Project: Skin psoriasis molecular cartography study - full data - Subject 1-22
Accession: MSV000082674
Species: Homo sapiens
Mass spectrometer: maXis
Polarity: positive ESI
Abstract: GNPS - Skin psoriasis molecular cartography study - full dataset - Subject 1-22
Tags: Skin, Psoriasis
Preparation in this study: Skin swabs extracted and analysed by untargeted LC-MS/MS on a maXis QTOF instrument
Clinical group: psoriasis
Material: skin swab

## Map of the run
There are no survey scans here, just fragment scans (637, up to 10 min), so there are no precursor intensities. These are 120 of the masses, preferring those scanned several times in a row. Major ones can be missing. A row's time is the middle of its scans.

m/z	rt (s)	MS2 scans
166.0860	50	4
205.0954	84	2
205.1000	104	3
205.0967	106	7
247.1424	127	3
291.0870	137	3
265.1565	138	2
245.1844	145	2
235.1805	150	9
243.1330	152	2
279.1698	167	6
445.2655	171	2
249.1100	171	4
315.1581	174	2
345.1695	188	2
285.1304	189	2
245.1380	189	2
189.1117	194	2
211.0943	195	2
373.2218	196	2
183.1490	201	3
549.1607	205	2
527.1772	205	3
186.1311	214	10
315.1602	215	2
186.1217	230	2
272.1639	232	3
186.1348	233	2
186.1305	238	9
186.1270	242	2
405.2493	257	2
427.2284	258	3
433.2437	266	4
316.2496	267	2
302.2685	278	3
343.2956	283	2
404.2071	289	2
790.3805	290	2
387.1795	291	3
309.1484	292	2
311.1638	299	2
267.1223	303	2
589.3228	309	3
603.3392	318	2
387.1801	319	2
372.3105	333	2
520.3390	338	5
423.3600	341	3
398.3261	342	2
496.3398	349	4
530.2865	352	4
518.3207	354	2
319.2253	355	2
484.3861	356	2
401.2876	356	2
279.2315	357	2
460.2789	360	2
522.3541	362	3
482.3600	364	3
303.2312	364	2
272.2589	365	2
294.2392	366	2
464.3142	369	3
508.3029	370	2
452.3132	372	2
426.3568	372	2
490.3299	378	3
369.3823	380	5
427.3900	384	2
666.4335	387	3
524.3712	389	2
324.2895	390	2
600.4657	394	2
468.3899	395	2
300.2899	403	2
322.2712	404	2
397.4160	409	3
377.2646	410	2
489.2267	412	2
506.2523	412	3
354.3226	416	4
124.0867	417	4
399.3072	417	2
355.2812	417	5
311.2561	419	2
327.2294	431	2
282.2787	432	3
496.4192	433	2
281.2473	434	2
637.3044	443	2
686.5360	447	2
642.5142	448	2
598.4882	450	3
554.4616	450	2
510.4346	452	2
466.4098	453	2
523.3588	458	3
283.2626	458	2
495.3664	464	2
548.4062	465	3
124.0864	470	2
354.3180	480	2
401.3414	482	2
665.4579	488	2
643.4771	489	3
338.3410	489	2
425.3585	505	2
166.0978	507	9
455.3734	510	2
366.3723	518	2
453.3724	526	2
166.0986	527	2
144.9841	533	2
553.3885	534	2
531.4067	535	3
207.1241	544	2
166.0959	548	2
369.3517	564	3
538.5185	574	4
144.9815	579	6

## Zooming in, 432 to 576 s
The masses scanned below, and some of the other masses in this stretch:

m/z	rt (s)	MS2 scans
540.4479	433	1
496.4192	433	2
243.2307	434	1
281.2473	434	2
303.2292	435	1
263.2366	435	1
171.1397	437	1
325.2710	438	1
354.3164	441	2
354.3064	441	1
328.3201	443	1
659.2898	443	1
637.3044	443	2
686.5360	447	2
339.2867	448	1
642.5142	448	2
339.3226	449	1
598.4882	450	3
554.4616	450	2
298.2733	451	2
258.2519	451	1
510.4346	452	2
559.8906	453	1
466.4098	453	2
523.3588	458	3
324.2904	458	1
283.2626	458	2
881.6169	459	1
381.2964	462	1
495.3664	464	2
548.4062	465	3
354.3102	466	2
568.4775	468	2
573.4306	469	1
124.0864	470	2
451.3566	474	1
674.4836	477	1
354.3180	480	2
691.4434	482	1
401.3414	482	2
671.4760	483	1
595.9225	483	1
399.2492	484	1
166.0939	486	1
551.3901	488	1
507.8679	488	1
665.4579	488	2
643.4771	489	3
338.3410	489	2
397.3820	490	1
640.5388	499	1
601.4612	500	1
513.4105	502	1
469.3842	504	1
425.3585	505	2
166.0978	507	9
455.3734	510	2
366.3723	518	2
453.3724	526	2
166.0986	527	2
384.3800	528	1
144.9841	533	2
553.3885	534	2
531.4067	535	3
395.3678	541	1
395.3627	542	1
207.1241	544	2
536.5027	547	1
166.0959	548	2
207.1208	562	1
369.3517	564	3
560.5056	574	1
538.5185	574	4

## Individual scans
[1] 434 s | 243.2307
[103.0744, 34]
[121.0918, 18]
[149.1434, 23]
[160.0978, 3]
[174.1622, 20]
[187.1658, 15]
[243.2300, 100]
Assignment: Ion formula probably C15H31O2+.

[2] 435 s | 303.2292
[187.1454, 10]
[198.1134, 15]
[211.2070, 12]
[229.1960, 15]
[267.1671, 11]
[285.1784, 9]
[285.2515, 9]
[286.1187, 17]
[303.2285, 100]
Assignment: The ion is C18H32NaO2+. Another ion of the same compound would help confirm this.

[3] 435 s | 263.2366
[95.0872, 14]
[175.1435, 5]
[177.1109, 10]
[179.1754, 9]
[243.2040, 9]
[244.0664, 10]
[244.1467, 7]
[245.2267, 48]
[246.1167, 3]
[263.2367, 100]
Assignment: The ion is C18H31O+. May be an in-source fragment.

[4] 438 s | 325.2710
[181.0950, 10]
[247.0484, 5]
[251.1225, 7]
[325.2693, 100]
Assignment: The ion is C18H38NaO3+. Another ion of the same compound would help confirm this.

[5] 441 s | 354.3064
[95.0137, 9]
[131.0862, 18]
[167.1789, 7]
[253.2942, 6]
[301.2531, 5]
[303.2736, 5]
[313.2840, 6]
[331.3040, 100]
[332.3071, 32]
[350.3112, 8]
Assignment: Fragments with one fitting formula: 131.0862 C10H11+, 95.0137 C5H3O2+. Formula: undetermined. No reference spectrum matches.

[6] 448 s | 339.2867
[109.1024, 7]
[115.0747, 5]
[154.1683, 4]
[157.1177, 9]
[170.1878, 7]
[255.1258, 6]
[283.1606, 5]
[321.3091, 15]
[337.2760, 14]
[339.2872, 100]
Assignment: Ion formula probably C21H39O3+. This scan alone may not settle the call.

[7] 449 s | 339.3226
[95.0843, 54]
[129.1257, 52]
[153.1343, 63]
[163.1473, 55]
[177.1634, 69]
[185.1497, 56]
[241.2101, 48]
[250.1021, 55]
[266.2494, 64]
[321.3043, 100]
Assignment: Ion formula probably C22H43O2+. This scan alone may not settle the call. Much of the strong signal is not assigned to this ion.

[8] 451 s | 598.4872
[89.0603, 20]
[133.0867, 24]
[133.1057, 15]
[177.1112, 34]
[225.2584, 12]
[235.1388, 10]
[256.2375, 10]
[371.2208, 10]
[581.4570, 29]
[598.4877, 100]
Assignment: Ion formula probably C31H68NO9+.

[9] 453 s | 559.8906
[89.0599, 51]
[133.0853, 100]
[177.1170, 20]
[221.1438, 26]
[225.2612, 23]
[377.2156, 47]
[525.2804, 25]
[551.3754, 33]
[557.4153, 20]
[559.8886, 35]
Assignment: Fragments with one fitting formula: 89.0599 C4H9O2+. Possible markers: 89.0599 (polyethylene glycol unit). Formula: undetermined. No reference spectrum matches.

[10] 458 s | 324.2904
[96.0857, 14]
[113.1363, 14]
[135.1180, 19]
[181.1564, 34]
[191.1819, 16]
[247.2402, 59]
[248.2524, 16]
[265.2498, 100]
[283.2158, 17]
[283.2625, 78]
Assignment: Ion formula probably C20H38NO2+. Much of the strong signal is not assigned to this ion.

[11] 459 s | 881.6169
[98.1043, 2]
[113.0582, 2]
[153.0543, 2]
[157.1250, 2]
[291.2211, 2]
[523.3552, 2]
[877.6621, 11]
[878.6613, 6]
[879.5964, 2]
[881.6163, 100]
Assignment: Ion formula probably C44H90NaO15+. Another ion of the same compound would help confirm this.

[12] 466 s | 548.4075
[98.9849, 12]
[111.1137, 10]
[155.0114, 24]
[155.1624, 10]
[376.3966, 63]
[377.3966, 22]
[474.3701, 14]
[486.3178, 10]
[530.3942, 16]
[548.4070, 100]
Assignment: Ion formula probably C29H59NO6P+.

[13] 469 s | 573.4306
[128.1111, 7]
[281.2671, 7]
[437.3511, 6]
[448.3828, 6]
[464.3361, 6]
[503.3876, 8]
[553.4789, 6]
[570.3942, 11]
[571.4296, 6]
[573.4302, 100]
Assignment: Ion formula probably C30H62NaO8+. Another ion of the same compound would help confirm this.

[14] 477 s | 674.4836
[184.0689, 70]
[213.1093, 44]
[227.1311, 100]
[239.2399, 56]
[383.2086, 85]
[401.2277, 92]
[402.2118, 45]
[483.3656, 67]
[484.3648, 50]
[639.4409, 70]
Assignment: The ion is C36H68NO10+. This scan alone may not settle the call.

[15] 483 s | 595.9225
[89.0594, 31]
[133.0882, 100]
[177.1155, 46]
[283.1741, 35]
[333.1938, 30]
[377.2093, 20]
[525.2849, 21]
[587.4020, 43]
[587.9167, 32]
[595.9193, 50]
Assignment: Fragments with one fitting formula: 89.0594 C4H9O2+. Possible markers: 89.0594 (polyethylene glycol unit). Formula: undetermined. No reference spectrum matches.

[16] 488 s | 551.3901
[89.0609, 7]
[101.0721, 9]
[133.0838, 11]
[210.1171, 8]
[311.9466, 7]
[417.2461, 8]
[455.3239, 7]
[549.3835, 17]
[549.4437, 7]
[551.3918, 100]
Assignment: Fragments with one fitting formula: 101.0721 C4H9N2O+. Formula: undetermined. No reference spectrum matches.

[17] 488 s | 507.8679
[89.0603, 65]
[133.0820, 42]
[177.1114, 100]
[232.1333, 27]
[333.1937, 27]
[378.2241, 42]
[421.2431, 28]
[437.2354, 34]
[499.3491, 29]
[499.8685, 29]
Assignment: Fragments with one fitting formula: 89.0603 C4H9O2+. Possible markers: 89.0603 (polyethylene glycol unit). Formula: undetermined. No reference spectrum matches.

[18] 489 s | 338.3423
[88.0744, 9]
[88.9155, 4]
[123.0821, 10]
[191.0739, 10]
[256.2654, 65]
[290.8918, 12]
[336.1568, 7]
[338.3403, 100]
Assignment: Ion formula probably C22H44NO+. This scan alone may not settle the call.

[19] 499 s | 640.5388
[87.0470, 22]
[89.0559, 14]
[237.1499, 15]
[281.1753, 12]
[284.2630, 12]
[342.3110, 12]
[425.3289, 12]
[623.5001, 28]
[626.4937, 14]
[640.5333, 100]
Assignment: Ion formula probably C34H74NO9+. This scan alone may not settle the call.

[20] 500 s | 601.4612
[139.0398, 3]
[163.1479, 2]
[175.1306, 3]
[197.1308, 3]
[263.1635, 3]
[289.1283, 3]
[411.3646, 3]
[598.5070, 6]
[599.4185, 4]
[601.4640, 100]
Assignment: Fragments with one fitting formula: 163.1479 C12H19+. Formula: undetermined. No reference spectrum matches.

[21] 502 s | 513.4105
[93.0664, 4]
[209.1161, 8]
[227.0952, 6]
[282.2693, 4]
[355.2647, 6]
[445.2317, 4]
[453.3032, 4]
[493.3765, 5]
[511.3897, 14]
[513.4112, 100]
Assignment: The ion is C28H58NaO6+. Another ion of the same compound would help confirm this.

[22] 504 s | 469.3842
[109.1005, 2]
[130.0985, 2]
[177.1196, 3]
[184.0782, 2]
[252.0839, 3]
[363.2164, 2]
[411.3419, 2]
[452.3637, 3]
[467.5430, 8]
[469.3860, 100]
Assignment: Ion formula probably C26H54NaO5+. Another ion of the same compound would help confirm this.

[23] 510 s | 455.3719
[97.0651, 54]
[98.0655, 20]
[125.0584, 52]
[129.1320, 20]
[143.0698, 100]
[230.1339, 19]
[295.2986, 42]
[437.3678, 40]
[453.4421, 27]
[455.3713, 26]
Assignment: Ion formula probably C27H51O5+.
Peak formulas, by exact mass: 455.3713 C27H51O5+ precursor; 295.2986 C20H39O+; 143.0698 C7H11O3+; 125.0584 C7H9O2+; 97.0651 C6H9O+

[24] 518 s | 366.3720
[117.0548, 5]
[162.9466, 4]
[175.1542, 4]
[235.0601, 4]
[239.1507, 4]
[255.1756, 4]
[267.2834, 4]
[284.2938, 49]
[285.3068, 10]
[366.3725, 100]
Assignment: Ion formula probably C24H48NO+.
Structure candidates for C24H47NO [M+H]+, most likely first: N-cyclohexyloctadecanamide, CCCCCCCCCCCCCCCCCC(=O)NC1CCCCC1 0.13; none of these 0.87
Peak formulas, by exact mass: 366.3725 C24H48NO+ precursor; 284.2938 C18H38NO+ (C6H10 lost)

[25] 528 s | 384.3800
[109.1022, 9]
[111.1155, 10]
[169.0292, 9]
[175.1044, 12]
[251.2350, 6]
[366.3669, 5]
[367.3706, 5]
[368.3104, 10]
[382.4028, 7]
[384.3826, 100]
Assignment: Ion formula probably C24H50NO2+. This scan alone may not settle the call.

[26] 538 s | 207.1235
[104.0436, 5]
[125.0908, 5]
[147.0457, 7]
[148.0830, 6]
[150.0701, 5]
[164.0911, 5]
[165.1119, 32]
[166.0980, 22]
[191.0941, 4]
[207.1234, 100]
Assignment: The ion is C10H15N4O+. This scan alone may not settle the call.

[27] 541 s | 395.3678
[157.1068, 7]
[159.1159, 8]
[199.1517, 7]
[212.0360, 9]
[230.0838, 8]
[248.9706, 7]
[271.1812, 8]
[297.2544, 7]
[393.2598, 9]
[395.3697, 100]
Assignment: Formula: undetermined. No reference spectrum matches.

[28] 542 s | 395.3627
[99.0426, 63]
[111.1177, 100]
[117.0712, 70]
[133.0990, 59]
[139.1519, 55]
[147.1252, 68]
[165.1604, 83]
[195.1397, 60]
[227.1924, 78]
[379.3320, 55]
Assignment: Fragments with one fitting formula: 147.1252 C5H15N4O+, 111.1177 C8H15+. Formula: undetermined. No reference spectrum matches.

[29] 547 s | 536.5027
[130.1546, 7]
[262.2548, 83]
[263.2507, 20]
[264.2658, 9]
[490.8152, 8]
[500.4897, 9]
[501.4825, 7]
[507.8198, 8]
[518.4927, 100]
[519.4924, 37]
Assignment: Precursor loses H2O to 518.4927. Formula: undetermined. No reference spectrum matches.

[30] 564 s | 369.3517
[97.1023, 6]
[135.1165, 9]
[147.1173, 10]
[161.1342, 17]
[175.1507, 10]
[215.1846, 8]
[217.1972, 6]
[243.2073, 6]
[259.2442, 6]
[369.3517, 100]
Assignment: The ion is C27H45+.

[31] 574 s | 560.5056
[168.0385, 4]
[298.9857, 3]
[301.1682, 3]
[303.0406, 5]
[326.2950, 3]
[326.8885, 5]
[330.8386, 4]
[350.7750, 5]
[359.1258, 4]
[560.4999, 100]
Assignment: The ion is C34H67NNaO3+. Another ion of the same compound would help confirm this.

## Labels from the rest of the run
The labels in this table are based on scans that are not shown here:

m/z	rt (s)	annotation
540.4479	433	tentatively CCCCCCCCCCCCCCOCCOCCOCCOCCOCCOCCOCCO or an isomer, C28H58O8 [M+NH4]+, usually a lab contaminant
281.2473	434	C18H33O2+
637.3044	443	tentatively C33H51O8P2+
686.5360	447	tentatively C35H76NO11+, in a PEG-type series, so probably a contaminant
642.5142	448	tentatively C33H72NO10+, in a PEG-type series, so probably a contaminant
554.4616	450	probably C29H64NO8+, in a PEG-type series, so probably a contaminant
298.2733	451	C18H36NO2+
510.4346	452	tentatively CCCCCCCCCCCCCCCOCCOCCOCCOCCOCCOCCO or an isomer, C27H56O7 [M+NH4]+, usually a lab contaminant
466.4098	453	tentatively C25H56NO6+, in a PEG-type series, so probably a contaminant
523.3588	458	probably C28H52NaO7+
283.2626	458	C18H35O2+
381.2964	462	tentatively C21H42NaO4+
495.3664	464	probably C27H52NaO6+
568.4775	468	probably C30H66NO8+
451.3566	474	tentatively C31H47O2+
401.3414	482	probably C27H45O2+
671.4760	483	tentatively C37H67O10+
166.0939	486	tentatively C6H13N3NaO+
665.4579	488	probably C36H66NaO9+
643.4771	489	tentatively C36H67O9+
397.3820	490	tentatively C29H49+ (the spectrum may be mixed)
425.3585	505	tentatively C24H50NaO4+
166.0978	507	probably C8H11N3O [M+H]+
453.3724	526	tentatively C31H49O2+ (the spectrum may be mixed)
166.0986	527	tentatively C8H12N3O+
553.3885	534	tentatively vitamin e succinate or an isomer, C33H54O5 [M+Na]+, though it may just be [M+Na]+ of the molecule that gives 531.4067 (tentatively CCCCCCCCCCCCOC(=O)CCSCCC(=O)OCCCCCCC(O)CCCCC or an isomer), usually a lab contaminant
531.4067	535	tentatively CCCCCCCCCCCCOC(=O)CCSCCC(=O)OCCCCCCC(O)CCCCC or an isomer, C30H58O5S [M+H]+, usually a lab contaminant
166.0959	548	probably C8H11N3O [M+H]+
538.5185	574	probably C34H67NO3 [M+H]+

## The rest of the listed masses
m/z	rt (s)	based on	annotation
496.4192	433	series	likely a PEG-type polymer or detergent, one of a series with steps of C2H4O
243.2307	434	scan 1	tentatively C15H31O2+
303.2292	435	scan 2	probably C18H32NaO2+
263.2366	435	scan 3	probably C18H31O+
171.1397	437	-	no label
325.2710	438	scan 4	probably C18H38NaO3+
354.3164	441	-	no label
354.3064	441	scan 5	no label
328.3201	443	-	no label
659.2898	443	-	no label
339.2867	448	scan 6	tentatively C21H39O3+
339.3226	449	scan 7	tentatively C22H43O2+ (the spectrum may be mixed)
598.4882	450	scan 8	tentatively C31H68NO9+, in a PEG-type series, so probably a contaminant
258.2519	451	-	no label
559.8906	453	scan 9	no label
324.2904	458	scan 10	tentatively C20H38NO2+ (the spectrum may be mixed)
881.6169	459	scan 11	tentatively C44H90NaO15+
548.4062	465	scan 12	tentatively C29H59NO6P+
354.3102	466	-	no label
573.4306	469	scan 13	tentatively C30H62NaO8+
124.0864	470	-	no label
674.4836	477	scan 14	probably C36H68NO10+
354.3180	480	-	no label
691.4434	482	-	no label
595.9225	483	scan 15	no label
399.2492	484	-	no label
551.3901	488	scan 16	no label
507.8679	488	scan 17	no label
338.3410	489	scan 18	tentatively C22H44NO+
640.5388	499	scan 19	tentatively C34H74NO9+
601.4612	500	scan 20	no label
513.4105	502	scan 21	probably C28H58NaO6+
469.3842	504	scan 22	tentatively C26H54NaO5+
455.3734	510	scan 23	tentatively C27H51O5+
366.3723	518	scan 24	tentatively C24H48NO+
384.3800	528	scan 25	tentatively C24H50NO2+
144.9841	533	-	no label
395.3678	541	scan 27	no label
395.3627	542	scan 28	no label
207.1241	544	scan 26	probably C10H15N4O+
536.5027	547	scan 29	no label
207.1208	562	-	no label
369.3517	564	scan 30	probably C27H45+
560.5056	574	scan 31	probably C34H67NNaO3+